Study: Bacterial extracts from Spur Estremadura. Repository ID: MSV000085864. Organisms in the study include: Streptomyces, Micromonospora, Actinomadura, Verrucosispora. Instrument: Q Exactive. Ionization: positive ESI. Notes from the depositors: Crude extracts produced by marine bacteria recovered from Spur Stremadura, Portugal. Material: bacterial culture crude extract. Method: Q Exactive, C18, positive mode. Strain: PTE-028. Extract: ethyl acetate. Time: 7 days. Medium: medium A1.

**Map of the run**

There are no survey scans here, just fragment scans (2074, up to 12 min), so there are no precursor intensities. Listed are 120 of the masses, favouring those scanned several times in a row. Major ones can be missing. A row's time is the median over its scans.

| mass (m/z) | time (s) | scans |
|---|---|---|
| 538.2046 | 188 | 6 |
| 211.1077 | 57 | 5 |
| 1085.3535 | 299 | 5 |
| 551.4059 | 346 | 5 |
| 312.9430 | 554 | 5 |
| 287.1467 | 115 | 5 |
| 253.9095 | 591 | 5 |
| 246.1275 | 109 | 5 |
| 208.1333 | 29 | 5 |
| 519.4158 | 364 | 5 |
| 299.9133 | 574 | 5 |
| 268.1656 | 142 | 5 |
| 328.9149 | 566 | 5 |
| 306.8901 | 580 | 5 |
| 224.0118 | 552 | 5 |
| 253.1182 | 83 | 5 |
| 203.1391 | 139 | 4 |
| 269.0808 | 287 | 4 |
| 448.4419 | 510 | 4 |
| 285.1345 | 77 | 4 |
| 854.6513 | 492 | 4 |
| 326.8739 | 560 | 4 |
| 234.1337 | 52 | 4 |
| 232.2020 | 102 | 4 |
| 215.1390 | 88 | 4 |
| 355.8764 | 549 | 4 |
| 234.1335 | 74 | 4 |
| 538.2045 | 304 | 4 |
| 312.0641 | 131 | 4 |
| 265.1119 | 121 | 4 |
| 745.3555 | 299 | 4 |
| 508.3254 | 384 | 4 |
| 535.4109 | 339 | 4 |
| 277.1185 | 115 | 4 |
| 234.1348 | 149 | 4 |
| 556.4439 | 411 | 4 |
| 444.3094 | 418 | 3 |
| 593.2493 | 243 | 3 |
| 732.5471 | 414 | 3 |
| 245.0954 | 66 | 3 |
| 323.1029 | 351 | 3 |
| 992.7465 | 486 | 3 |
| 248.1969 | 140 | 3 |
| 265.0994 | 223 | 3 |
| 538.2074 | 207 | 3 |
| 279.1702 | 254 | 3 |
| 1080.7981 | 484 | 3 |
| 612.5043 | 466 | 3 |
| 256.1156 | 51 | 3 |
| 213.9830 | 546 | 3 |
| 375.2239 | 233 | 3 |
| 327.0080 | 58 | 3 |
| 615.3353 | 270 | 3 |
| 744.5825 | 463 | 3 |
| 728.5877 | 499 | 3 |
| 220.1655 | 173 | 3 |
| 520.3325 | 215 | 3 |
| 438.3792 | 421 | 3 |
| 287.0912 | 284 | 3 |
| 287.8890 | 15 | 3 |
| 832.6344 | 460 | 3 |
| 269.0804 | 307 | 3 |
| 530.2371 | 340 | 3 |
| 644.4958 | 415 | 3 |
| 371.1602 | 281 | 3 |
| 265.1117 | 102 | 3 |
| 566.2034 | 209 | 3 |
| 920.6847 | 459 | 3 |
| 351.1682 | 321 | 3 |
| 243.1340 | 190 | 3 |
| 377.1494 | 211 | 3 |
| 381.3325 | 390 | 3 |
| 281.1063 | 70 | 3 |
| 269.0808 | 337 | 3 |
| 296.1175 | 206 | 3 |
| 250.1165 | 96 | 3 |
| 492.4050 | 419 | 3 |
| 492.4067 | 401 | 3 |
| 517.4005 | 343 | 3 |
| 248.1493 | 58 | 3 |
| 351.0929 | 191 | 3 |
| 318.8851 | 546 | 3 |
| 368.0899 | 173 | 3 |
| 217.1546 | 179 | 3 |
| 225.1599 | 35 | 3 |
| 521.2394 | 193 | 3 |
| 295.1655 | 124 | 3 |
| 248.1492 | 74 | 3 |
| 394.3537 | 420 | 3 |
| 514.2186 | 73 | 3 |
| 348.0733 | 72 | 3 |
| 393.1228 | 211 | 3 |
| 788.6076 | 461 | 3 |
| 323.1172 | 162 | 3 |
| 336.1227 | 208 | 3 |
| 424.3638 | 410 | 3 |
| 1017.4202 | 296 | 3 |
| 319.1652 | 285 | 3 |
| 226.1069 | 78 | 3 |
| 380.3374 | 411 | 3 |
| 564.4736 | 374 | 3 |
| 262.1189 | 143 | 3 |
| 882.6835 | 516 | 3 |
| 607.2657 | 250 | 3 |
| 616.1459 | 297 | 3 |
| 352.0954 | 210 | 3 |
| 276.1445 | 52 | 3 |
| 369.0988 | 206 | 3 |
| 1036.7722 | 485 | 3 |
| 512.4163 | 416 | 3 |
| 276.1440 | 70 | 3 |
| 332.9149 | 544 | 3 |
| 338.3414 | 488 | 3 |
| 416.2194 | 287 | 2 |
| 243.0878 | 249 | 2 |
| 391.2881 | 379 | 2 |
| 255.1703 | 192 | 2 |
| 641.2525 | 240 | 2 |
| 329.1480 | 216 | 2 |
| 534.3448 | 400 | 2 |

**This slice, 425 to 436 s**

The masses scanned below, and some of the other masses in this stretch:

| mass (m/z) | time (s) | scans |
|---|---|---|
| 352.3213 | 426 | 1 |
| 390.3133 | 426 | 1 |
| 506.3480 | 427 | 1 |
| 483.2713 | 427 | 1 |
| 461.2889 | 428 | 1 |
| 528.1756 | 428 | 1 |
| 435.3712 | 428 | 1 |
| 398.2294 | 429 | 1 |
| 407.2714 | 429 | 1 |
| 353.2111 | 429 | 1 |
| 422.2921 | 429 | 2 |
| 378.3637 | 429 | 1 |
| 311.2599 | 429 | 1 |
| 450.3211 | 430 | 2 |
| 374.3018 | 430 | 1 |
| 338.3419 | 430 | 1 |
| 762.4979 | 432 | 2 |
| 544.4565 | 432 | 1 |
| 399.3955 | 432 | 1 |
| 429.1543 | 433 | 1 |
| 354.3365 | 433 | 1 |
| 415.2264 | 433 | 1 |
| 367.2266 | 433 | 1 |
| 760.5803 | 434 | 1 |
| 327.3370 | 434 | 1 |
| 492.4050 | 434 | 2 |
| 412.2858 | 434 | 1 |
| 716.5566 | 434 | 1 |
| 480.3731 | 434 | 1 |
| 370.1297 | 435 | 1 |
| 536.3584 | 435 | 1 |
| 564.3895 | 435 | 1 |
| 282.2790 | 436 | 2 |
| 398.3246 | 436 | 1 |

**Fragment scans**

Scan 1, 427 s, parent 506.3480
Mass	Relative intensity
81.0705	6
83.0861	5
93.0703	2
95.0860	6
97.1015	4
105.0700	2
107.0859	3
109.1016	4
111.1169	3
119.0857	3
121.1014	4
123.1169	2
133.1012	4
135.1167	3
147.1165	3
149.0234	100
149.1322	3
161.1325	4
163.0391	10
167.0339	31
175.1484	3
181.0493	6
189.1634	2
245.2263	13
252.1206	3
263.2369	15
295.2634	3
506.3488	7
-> Peaks explained: 263.2369 C18H31O+, 245.2263 C18H29+, 167.0339 C8H7O4+, 149.0234 C8H5O3+. C29H48NO6+; most likely C29H44O6 as [M+NH4]+. No structure assigned. (p = 0.86)

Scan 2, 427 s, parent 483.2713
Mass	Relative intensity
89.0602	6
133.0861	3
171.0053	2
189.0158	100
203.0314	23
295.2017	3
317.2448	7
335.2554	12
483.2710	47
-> Fragment formulas: 203.0314 C9H8NaO4+, 189.0158 C8H6NaO4+. C27H40NaO6+; most likely C27H40O6 as [M+Na]+. No structure assigned. (p = 0.86)

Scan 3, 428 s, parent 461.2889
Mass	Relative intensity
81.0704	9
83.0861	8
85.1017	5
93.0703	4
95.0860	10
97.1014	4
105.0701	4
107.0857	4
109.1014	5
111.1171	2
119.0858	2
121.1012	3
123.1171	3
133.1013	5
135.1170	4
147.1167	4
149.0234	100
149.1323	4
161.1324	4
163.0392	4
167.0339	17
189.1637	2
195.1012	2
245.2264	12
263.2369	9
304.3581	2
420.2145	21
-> Comes out with scan 2, and together they fit one molecule, C27H40O6, as [M+Na]+ there and [M+H]+ here. Assigned product ions: 167.0339 C8H7O4+, 149.0234 C8H5O3+. [M+H]+ of C27H40O6; a weak lead is 2-[(Z)-12-acetyloxyoctadec-9-enoyl]oxybenzoic acid, CCCCCCC(CC=CCCCCCCCC(=O)Oc1ccccc1C(=O)O)OC(C)=O or something close to it. (p = 0.50)

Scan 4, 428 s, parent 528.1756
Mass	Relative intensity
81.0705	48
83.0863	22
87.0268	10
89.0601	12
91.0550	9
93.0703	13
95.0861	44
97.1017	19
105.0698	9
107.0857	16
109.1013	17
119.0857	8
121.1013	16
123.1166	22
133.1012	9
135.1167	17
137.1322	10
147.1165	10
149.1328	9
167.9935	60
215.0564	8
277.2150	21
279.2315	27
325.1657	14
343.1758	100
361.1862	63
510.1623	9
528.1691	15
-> Fragments with one fitting formula: 123.1166 C9H15+, 97.1017 C7H13+, 95.0861 C7H11+, 83.0863 C6H11+, 81.0705 C6H9+. Tentative formulas, best first: C20H34NO13S+, score 0.13; C27H31NO8P+, score 0.12.

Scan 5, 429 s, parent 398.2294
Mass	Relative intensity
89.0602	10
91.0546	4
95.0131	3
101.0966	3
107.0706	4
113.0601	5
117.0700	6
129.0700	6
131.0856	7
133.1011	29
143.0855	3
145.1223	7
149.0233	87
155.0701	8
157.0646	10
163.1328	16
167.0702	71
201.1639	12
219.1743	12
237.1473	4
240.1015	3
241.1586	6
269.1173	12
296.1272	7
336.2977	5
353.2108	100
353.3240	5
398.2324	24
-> Fragments with one fitting formula: 163.1328 C8H19O3+, 133.1011 C10H13+, 131.0856 C10H11+, 129.0700 C10H9+, 89.0602 C4H9O2+.

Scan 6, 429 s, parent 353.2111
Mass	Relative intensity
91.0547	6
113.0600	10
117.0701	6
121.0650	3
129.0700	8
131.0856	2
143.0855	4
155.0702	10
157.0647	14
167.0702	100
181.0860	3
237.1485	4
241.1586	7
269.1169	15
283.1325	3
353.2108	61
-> Fragment formulas: 269.1169 C17H17O3+, 167.0702 C9H11O3+. Best ion formula, uncertain: C23H29O3+. (p = 0.65)

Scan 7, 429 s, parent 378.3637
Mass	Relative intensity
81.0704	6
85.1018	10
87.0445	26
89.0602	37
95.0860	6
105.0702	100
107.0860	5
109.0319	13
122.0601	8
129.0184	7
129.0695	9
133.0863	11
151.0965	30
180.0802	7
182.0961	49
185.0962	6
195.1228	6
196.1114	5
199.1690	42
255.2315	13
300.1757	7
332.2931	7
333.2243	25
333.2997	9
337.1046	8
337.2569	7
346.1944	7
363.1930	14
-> Fragments with one fitting formula: 133.0863 C6H13O3+, 105.0702 C8H9+, 89.0602 C4H9O2+, 87.0445 C4H7O2+, 85.1018 C6H13+.

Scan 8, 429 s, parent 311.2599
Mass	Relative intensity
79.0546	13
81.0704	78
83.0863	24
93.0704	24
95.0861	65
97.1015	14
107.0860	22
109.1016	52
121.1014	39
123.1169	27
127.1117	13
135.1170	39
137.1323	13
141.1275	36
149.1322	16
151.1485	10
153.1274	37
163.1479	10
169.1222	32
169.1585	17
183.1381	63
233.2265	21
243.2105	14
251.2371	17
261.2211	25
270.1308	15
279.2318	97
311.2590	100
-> Assigned ions: 279.2318 C18H31O2+, 95.0861 C7H11+, 81.0704 C6H9+. Probably FA 18:2;O methyl ester, C19H34O3, as [M+H]+. (p = 0.80)

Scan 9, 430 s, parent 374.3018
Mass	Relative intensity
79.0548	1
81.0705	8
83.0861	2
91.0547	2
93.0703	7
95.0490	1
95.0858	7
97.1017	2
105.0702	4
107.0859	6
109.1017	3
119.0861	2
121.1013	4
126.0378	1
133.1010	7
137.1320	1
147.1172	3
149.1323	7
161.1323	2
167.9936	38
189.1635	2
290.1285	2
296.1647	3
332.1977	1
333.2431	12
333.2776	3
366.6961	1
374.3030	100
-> Composition C22H41NNaO2+; not identified further. Another ion of the same compound would help confirm this.

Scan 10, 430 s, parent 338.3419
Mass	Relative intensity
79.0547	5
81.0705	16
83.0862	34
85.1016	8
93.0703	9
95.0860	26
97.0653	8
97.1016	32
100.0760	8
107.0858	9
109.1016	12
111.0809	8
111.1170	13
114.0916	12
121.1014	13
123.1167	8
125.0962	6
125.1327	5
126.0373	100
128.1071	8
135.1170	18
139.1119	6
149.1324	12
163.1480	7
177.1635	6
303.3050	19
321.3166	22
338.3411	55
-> Mass differences fit NH3 to 321.3166, H2O + NH3 to 303.3050. Peaks explained: 321.3166 C22H41O+, 303.3050 C22H39+, 135.1170 C10H15+, 97.1016 C7H13+, 95.0860 C7H11+, 83.0862 C6H11+. Probably FA 22:1 amide, C22H43NO, as [M+H]+. (p = 0.72)

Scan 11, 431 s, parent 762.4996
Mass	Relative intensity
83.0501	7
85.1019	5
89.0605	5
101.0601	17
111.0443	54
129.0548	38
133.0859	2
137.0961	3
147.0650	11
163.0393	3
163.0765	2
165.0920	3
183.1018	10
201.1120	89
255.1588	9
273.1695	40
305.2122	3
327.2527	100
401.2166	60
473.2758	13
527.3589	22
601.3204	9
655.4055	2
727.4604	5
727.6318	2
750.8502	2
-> Fragments with one fitting formula: 111.0443 C6H7O2+, 101.0601 C5H9O2+, 83.0501 C5H7O+.

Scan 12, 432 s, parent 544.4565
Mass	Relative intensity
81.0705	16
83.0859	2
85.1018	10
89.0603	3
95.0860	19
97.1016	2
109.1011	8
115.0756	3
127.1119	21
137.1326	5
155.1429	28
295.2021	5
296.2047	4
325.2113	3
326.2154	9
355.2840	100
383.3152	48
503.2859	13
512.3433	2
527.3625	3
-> C31H62NO6+; most likely C31H58O6 as [M+NH4]+. No structure assigned. (p = 0.94) Class: Glycerolipids.

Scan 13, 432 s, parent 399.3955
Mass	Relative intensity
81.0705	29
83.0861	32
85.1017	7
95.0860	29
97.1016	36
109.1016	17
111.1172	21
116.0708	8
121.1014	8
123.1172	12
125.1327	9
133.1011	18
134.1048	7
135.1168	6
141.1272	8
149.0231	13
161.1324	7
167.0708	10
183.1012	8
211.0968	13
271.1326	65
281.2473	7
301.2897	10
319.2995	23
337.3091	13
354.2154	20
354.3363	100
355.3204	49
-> Mass differences fit C2H7N to 354.3363. Fragments with one fitting formula: 111.1172 C8H15+, 97.1016 C7H13+, 95.0860 C7H11+, 83.0861 C6H11+, 81.0705 C6H9+.

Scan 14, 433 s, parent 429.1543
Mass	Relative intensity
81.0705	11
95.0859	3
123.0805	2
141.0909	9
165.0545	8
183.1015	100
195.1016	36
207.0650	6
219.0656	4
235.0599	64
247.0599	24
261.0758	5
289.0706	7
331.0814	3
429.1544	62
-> Best ion formula, uncertain: C23H25O8+. (p = 0.61)

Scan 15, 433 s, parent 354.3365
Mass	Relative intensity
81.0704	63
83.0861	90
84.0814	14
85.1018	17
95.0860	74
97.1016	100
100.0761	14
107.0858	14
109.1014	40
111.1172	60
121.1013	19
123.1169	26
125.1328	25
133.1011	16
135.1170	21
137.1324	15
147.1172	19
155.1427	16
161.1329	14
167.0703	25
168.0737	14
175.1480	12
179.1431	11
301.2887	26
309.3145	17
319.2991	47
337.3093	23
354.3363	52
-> Fragments: 97.1016 C7H13+, 95.0860 C7H11+, 83.0861 C6H11+, 81.0704 C6H9+. Composition C22H44NO2+; not identified further. (p = 0.96)

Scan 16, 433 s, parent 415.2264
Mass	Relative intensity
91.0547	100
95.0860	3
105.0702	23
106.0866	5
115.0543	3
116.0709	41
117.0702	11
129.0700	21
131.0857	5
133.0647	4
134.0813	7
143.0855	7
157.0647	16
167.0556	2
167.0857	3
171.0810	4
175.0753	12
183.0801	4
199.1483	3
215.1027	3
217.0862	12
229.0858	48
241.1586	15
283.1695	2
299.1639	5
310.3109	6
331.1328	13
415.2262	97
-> Fragments with one fitting formula: 129.0700 C10H9+, 117.0702 C9H9+, 116.0709 C5H10NO2+, 105.0702 C8H9+, 91.0547 C7H7+. Tentative formulas, best first: C20H35N2O5S+, score 0.23.

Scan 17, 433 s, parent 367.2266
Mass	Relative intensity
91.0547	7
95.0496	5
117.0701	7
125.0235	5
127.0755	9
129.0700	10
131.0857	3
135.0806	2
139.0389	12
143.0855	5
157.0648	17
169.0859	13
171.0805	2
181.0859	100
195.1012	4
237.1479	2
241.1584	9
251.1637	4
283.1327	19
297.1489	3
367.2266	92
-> Peaks explained: 283.1327 C18H19O3+, 181.0859 C10H13O3+, 169.0859 C9H13O3+, 157.0648 C11H9O+. Composition C24H31O3+; not identified further. (p = 1.00)

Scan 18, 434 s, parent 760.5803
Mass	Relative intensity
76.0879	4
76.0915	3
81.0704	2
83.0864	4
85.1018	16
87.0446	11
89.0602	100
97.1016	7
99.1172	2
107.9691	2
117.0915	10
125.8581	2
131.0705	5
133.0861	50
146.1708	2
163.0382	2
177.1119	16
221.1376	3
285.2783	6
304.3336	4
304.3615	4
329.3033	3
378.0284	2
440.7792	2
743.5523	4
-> C38H82NO13+; most likely C38H78O13 as [M+NH4]+. No structure assigned. (p = 0.95) Class: Organooxygen compounds.

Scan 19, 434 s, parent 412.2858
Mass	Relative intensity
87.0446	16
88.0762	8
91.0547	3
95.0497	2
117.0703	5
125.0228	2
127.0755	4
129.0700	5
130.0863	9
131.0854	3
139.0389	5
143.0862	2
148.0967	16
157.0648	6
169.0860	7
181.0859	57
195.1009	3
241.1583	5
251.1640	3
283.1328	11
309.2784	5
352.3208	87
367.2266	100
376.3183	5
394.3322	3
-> Mass differences fit C2H7N to 367.2266. Fragments with one fitting formula: 148.0967 C6H14NO3+, 129.0700 C10H9+, 88.0762 C4H10NO+, 87.0446 C4H7O2+.

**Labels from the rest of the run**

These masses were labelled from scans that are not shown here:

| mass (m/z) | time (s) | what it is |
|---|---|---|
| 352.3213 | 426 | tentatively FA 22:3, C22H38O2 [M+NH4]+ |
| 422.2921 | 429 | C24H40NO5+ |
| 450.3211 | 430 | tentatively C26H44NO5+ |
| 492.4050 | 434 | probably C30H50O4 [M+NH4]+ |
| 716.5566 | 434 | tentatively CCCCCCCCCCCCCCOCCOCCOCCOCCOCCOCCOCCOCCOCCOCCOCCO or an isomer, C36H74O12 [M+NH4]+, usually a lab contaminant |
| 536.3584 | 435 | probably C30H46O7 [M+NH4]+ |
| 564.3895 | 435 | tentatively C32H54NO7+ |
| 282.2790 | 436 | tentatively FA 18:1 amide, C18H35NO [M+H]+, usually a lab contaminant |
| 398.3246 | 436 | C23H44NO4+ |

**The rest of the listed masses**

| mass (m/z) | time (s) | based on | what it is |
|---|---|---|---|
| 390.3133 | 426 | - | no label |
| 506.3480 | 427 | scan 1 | probably C29H44O6 [M+NH4]+ |
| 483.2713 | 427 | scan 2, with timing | probably [M+Na]+ of the molecule that gives 461.2889 (C27H40O6) |
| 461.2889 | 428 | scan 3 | tentatively 2-[(Z)-12-acetyloxyoctadec-9-enoyl]oxybenzoic acid or an isomer, C27H40O6 [M+H]+ |
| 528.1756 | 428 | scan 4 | no label |
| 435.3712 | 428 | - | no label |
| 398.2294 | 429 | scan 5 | no label |
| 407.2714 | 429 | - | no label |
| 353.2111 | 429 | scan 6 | tentatively C23H29O3+ |
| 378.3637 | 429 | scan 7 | no label |
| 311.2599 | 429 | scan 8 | likely FA 18:2;O methyl ester, C19H34O3 [M+H]+ |
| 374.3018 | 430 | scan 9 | probably C22H41NNaO2+ |
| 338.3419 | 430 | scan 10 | likely FA 22:1 amide, C22H43NO [M+H]+, usually a lab contaminant |
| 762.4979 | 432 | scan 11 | no label |
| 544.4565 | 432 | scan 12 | probably C31H58O6 [M+NH4]+ |
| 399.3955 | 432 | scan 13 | no label |
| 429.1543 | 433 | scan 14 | tentatively C23H25O8+ |
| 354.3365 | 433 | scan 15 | C22H44NO2+ |
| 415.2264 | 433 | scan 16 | no label |
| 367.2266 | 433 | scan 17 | C24H31O3+ |
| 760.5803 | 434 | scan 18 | probably C38H78O13 [M+NH4]+ |
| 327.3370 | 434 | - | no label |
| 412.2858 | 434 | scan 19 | no label |
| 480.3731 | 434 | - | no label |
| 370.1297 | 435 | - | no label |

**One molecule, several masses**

- At 428 s, 2 masses probably come from one molecule, tentatively 2-[(Z)-12-acetyloxyoctadec-9-enoyl]oxybenzoic acid or an isomer (C27H40O6): 461.2889 [M+H]+ and 483.2713 [M+Na]+.